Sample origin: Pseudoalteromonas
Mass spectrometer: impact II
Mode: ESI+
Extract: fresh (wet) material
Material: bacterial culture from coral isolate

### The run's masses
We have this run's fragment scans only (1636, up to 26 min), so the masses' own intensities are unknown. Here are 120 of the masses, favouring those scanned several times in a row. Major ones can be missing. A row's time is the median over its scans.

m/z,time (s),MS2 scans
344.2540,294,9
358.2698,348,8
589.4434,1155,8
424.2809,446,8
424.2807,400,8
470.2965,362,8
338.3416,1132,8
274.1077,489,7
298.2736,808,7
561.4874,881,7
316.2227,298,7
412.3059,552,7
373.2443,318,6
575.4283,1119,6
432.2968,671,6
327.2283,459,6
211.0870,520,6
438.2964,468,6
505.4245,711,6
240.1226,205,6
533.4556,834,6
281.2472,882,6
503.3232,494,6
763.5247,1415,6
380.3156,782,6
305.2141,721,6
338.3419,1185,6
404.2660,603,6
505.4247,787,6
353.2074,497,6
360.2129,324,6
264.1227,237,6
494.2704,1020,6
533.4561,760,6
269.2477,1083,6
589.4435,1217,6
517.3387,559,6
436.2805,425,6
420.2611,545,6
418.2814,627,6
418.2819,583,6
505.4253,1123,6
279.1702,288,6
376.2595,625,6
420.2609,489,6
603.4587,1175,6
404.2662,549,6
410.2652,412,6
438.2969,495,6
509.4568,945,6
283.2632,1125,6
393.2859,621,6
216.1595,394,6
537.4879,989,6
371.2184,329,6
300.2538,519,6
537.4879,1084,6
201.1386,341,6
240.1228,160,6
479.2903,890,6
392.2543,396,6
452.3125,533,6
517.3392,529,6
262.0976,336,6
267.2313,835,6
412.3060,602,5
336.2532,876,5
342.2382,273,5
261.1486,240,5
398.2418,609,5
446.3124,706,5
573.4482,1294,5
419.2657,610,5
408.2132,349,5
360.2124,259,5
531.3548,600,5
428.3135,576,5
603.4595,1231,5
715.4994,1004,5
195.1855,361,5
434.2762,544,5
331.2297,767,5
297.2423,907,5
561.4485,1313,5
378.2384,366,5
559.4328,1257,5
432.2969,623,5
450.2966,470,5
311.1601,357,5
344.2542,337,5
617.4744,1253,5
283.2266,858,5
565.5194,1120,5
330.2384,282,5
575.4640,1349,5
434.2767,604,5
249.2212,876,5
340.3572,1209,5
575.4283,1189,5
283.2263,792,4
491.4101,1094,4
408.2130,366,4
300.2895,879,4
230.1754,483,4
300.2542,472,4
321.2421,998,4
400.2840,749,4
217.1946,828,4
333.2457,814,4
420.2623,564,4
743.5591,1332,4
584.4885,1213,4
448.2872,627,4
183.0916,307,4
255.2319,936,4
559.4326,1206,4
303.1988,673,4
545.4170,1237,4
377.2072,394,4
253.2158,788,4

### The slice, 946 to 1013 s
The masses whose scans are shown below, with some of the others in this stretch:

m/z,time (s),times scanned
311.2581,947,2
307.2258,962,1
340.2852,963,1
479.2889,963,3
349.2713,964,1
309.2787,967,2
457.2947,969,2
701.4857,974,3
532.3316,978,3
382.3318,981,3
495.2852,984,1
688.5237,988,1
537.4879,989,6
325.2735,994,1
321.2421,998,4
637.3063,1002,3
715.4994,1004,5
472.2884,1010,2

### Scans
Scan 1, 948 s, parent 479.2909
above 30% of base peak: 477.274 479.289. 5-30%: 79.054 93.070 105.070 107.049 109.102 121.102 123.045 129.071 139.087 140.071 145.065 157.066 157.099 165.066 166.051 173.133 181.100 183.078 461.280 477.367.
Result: Ion C29H39N2O4+, likely [M+H]+ of C29H38N2O4; structure open.
Ranked candidates for C29H38N2O4 [M+H]+: Ikarugamycin, CCC1C(C)CC2C1C=CC1C3CC=CC(=O)NCCCC4NC(=O)C(=C(O)C=CC3CC12)C4=O: 46% | pactamide C, CCC1CC2CC3C=CC=CC(=O)NCCCC4NC(=O)C(=C4O)C(=O)C=CC=CCC3C2C1C: 9% | none of these: 45%
Peak formulas, by exact mass: 79.054: C6H7+ | 93.070: C7H9+ | 105.070: C8H9+ | 107.049: C7H7O+ | 109.102: C8H13+ | 121.102: C9H13+ | 123.045: C7H7O2+ | 129.071: C10H9+ | 139.087: C7H11N2O+ | 140.071: C7H10NO2+ | 145.065: C10H9O+ | 157.066: C11H9O+ | 165.066: C8H9N2O2+ | 173.133: C13H17+ | 181.100: C14H13+ | 461.280: C29H37N2O3+ | 479.289: C29H39N2O4+ (precursor)

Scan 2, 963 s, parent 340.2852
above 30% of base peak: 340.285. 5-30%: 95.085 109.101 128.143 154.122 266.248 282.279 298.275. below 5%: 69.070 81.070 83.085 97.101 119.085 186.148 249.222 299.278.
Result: Ion formula probably C20H38NO3+.
Peak formulas, by exact mass: 69.070: C5H9+ | 81.070: C6H9+ | 83.085: C6H11+ | 95.085: C7H11+ | 97.101: C7H13+ | 109.101: C8H13+ | 119.085: C9H11+ | 128.143: C8H18N+ | 154.122: C9H16NO+ | 186.148: C10H20NO2+ | 249.222: C17H29O+ | 266.248: C17H32NO+ | 282.279: C18H36NO+ | 298.275: C18H36NO2+ | 340.285: C20H38NO3+ (precursor)

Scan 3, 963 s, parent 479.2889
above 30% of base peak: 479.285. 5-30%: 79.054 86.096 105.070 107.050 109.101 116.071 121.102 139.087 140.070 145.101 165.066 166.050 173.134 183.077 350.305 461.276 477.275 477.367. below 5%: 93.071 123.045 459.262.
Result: Fragments with one fitting formula: 145.101 C11H13+, 139.087 C7H11N2O+, 116.071 C5H10NO2+, 109.101 C8H13+, 107.050 C7H7O+, 105.070 C8H9+, 86.096 C5H12N+, 79.054 C6H7+. Possible markers: 86.096 (leucine or isoleucine immonium). No formula scored well. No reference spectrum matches.

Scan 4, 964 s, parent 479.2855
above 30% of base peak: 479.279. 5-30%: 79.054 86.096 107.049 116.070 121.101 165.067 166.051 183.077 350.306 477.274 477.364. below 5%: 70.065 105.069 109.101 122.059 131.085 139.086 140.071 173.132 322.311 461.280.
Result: Fragments with one fitting formula: 173.132 C13H17+, 140.071 C7H10NO2+, 139.086 C7H11N2O+, 121.101 C9H13+, 116.070 C5H10NO2+, 109.101 C8H13+, 107.049 C7H7O+, 105.069 C8H9+, 86.096 C5H12N+, 79.054 C6H7+, 70.065 C4H8N+. Possible markers: 86.096 (leucine or isoleucine immonium), 70.065 (proline immonium). No formula scored well. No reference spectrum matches.

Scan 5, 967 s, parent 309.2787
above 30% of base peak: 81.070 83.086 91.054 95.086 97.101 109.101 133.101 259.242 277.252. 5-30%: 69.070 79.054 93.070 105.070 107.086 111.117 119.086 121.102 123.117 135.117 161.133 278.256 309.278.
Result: A weak lead: FA 19:2 methyl ester, C20H36O2, [M+H]+.
Peak formulas, by exact mass: 69.070: C5H9+ | 79.054: C6H7+ | 81.070: C6H9+ | 83.086: C6H11+ | 91.054: C7H7+ | 93.070: C7H9+ | 95.086: C7H11+ | 97.101: C7H13+ | 105.070: C8H9+ | 107.086: C8H11+ | 109.101: C8H13+ | 111.117: C8H15+ | 119.086: C9H11+ | 121.102: C9H13+ | 123.117: C9H15+ | 133.101: C10H13+ | 135.117: C10H15+ | 161.133: C12H17+ | 259.242: C19H31+ | 277.252: C19H33O+ | 309.278: C20H37O2+ (precursor)

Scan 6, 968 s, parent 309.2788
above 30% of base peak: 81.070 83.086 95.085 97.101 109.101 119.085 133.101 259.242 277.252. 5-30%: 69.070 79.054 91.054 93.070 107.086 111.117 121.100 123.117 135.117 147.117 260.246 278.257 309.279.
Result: A weak lead: FA 19:2 methyl ester, C20H36O2, [M+H]+.
Peak formulas, by exact mass: 69.070: C5H9+ | 79.054: C6H7+ | 81.070: C6H9+ | 83.086: C6H11+ | 91.054: C7H7+ | 93.070: C7H9+ | 95.085: C7H11+ | 97.101: C7H13+ | 107.086: C8H11+ | 109.101: C8H13+ | 111.117: C8H15+ | 119.085: C9H11+ | 121.100: C9H13+ | 123.117: C9H15+ | 133.101: C10H13+ | 135.117: C10H15+ | 147.117: C11H15+ | 259.242: C19H31+ | 277.252: C19H33O+ | 309.279: C20H37O2+ (precursor)

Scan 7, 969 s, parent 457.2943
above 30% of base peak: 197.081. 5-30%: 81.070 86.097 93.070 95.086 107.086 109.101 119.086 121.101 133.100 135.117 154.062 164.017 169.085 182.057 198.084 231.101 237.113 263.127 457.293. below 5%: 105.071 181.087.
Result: Ion formula probably C28H41O5+. Another ion of the same compound would help confirm this.
Peak formulas, by exact mass: 81.070: C6H9+ | 93.070: C7H9+ | 95.086: C7H11+ | 107.086: C8H11+ | 109.101: C8H13+ | 119.086: C9H11+ | 121.101: C9H13+ | 133.100: C10H13+ | 135.117: C10H15+ | 169.085: C9H13O3+ | 197.081: C10H13O4+ | 231.101: C14H15O3+ | 237.113: C13H17O4+ | 263.127: C15H19O4+ | 457.293: C28H41O5+ (precursor)

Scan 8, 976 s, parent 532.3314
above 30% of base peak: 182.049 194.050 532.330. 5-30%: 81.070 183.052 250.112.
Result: Fragments with one fitting formula: 81.070 C6H9+. Formula candidates: C27H52NO5P2+, score 0.11. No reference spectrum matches.

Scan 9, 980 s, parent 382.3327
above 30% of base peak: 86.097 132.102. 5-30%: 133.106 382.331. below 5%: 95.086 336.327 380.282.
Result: Ion C23H44NO3+, likely [M+H]+ of C23H43NO3; structure open.
Peak formulas, by exact mass: 86.097: C5H12N+ | 95.086: C7H11+ | 132.102: C6H14NO2+ | 336.327: C22H42NO+ | 382.331: C23H44NO3+ (precursor)

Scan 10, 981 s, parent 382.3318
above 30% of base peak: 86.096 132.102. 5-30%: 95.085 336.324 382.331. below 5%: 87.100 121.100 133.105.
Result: Ion C23H44NO3+, likely [M+H]+ of C23H43NO3; structure open.
Peak formulas, by exact mass: 86.096: C5H12N+ | 95.085: C7H11+ | 121.100: C9H13+ | 132.102: C6H14NO2+ | 382.331: C23H44NO3+ (precursor)

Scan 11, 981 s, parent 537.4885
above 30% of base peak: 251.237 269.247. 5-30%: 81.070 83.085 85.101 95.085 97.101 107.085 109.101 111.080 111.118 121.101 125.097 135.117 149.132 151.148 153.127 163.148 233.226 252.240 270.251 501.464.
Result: Ion formula C34H65O4+; adduct and structure open. Likely class: Fatty Acyls.
Peak formulas, by exact mass: 81.070: C6H9+ | 83.085: C6H11+ | 85.101: C6H13+ | 95.085: C7H11+ | 97.101: C7H13+ | 107.085: C8H11+ | 109.101: C8H13+ | 111.080: C7H11O+ | 111.118: C8H15+ | 121.101: C9H13+ | 135.117: C10H15+ | 149.132: C11H17+ | 151.148: C11H19+ | 153.127: C10H17O+ | 163.148: C12H19+ | 233.226: C17H29+ | 251.237: C17H31O+ | 269.247: C17H33O2+ | 501.464: C34H61O2+

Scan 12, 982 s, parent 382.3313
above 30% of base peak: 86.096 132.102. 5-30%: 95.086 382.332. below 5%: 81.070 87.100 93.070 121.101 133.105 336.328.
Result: Ion C23H44NO3+, likely [M+H]+ of C23H43NO3; structure open. Likely class: Carboxylic acids and derivatives.
Peak formulas, by exact mass: 81.070: C6H9+ | 86.096: C5H12N+ | 95.086: C7H11+ | 121.101: C9H13+ | 132.102: C6H14NO2+ | 382.332: C23H44NO3+ (precursor)

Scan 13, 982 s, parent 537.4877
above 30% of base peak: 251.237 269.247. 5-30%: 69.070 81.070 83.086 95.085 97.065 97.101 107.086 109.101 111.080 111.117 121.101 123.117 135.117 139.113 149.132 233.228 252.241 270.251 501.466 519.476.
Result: Ion formula C34H65O4+; adduct and structure open. Likely class: Fatty Acyls.
Peak formulas, by exact mass: 69.070: C5H9+ | 81.070: C6H9+ | 83.086: C6H11+ | 95.085: C7H11+ | 97.065: C6H9O+ | 97.101: C7H13+ | 107.086: C8H11+ | 109.101: C8H13+ | 111.080: C7H11O+ | 111.117: C8H15+ | 121.101: C9H13+ | 123.117: C9H15+ | 135.117: C10H15+ | 149.132: C11H17+ | 251.237: C17H31O+ | 269.247: C17H33O2+ | 501.466: C34H61O2+ | 519.476: C34H63O3+

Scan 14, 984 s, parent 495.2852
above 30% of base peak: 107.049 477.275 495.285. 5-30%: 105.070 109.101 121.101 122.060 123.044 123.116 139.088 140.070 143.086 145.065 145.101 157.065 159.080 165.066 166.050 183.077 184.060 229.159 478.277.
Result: Ion C29H39N2O5+, likely [M+H]+ of C29H38N2O5; structure open.
Ranked candidates for C29H38N2O5 [M+H]+: Ikarugamycin epoxide, CCC1C(C)CC2C3CC4C=CC(O)=C5C(=O)NC(CCCNC(=O)C=CCC4C3C3OC3C12)C5=O: 13% | Xanthobaccin C, CCC1CC2CC3C4CC=CC(=O)NCCCC5NC(=O)C(=C5O)C(=O)C=CC4CC(=O)C3C2C1C: 13% | none of these: 74%
Peak formulas, by exact mass: 105.070: C8H9+ | 107.049: C7H7O+ | 109.101: C8H13+ | 121.101: C9H13+ | 122.060: C7H8NO+ | 123.044: C7H7O2+ | 123.116: C9H15+ | 140.070: C7H10NO2+ | 145.065: C10H9O+ | 145.101: C11H13+ | 157.065: C11H9O+ | 159.080: C11H11O+ | 165.066: C8H9N2O2+ | 166.050: C8H8NO3+ | 184.060: C8H10NO4+ | 229.159: C16H21O+ | 477.275: C29H37N2O4+ | 495.285: C29H39N2O5+ (precursor)

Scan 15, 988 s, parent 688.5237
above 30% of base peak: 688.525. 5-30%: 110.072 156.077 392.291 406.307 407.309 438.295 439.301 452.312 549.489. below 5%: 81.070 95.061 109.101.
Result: Fragments with one fitting formula: 109.101 C8H13+, 95.061 C5H7N2+, 81.070 C6H9+. No formula scored well. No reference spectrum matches.

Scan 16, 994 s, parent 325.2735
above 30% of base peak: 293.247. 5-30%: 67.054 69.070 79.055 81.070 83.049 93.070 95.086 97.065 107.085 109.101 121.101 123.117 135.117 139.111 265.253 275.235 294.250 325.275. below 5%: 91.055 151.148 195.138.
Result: Ion C20H37O3+, likely [M+H]+ of C20H36O3; structure open.
Ranked candidates for C20H36O3 [M+H]+: 2-dodecyl-5-(2-methoxyethyl)-2-methylfuran-3(2H)-one, CCCCCCCCCCCCC1(C)OC(CCOC)=CC1=O: 7% | none of these: 93%
Peak formulas, by exact mass: 67.054: C5H7+ | 69.070: C5H9+ | 79.055: C6H7+ | 81.070: C6H9+ | 83.049: C5H7O+ | 93.070: C7H9+ | 95.086: C7H11+ | 97.065: C6H9O+ | 107.085: C8H11+ | 109.101: C8H13+ | 121.101: C9H13+ | 123.117: C9H15+ | 135.117: C10H15+ | 139.111: C9H15O+ | 151.148: C11H19+ | 265.253: C18H33O+ | 275.235: C19H31O+ | 293.247: C19H33O2+ | 325.275: C20H37O3+ (precursor)

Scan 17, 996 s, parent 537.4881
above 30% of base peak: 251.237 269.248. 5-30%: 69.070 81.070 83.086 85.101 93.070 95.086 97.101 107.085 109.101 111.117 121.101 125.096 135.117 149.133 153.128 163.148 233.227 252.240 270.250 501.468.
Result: Ion formula C34H65O4+; adduct and structure open. Likely class: Fatty Acyls.
Peak formulas, by exact mass: 69.070: C5H9+ | 81.070: C6H9+ | 83.086: C6H11+ | 85.101: C6H13+ | 93.070: C7H9+ | 95.086: C7H11+ | 97.101: C7H13+ | 107.085: C8H11+ | 109.101: C8H13+ | 111.117: C8H15+ | 121.101: C9H13+ | 125.096: C8H13O+ | 135.117: C10H15+ | 149.133: C11H17+ | 153.128: C10H17O+ | 163.148: C12H19+ | 233.227: C17H29+ | 251.237: C17H31O+ | 269.248: C17H33O2+ | 501.468: C34H61O2+

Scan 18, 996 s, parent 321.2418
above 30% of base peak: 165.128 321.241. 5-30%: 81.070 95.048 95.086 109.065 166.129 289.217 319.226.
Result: Ion formula C20H33O3+; adduct and structure open.
Peak formulas, by exact mass: 81.070: C6H9+ | 95.048: C6H7O+ | 95.086: C7H11+ | 109.065: C7H9O+ | 165.128: C11H17O+ | 289.217: C19H29O2+ | 321.241: C20H33O3+ (precursor)

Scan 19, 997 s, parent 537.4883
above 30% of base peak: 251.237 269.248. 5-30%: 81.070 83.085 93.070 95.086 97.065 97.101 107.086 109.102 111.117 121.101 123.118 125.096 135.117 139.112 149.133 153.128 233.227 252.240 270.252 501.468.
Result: Ion formula C34H65O4+; adduct and structure open. Likely class: Fatty Acyls.
Peak formulas, by exact mass: 81.070: C6H9+ | 83.085: C6H11+ | 93.070: C7H9+ | 95.086: C7H11+ | 97.065: C6H9O+ | 97.101: C7H13+ | 107.086: C8H11+ | 111.117: C8H15+ | 121.101: C9H13+ | 123.118: C9H15+ | 125.096: C8H13O+ | 135.117: C10H15+ | 139.112: C9H15O+ | 153.128: C10H17O+ | 251.237: C17H31O+ | 269.248: C17H33O2+ | 501.468: C34H61O2+

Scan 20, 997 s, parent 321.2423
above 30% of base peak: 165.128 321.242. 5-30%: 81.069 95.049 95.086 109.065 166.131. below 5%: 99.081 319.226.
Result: Ion formula C20H33O3+; adduct and structure open.
Peak formulas, by exact mass: 81.069: C6H9+ | 95.049: C6H7O+ | 95.086: C7H11+ | 99.081: C6H11O+ | 109.065: C7H9O+ | 165.128: C11H17O+ | 321.242: C20H33O3+ (precursor)

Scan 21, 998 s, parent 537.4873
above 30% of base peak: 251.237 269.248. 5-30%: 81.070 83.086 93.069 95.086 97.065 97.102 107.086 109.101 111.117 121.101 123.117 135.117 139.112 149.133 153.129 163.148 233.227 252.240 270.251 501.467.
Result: Ion formula C34H65O4+; adduct and structure open. Likely class: Fatty Acyls.
Peak formulas, by exact mass: 81.070: C6H9+ | 83.086: C6H11+ | 93.069: C7H9+ | 95.086: C7H11+ | 97.065: C6H9O+ | 97.102: C7H13+ | 107.086: C8H11+ | 109.101: C8H13+ | 111.117: C8H15+ | 121.101: C9H13+ | 123.117: C9H15+ | 135.117: C10H15+ | 139.112: C9H15O+ | 149.133: C11H17+ | 163.148: C12H19+ | 233.227: C17H29+ | 251.237: C17H31O+ | 269.248: C17H33O2+ | 501.467: C34H61O2+

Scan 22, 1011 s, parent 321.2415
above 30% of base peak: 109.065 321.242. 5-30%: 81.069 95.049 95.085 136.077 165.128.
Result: Ion formula C20H33O3+; adduct and structure open.
Ranked candidates for C20H32O3 [M+H]+: CC1(C(=O)O)CCCC2(C)C3CCC4CC3(CCC12)CC4CO: 8% | CC1(O)CC23CCC4C(C)(C(=O)O)CCCC4(C)C2CCC1C3: 4% | none of these: 88%
Peak formulas, by exact mass: 81.069: C6H9+ | 95.049: C6H7O+ | 95.085: C7H11+ | 109.065: C7H9O+ | 321.242: C20H33O3+ (precursor)

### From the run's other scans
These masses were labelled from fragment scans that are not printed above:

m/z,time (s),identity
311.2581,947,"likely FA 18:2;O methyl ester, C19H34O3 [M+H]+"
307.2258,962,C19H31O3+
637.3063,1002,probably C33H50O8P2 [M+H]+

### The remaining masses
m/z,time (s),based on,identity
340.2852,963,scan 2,tentatively C20H38NO3+
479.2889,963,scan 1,probably C29H38N2O4 [M+H]+
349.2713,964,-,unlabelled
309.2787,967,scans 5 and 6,"tentatively FA 19:2 methyl ester, C20H36O2 [M+H]+"
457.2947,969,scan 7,tentatively C28H41O5+
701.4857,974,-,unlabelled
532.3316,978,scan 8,unlabelled
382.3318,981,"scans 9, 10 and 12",probably C23H43NO3 [M+H]+
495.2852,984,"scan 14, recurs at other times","probably C29H38N2O5 [M+H]+ (perhaps background, or a peak's tail)"
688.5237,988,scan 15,unlabelled
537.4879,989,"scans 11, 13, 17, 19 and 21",C34H65O4+
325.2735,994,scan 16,probably C20H36O3 [M+H]+
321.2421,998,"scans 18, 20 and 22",C20H33O3+
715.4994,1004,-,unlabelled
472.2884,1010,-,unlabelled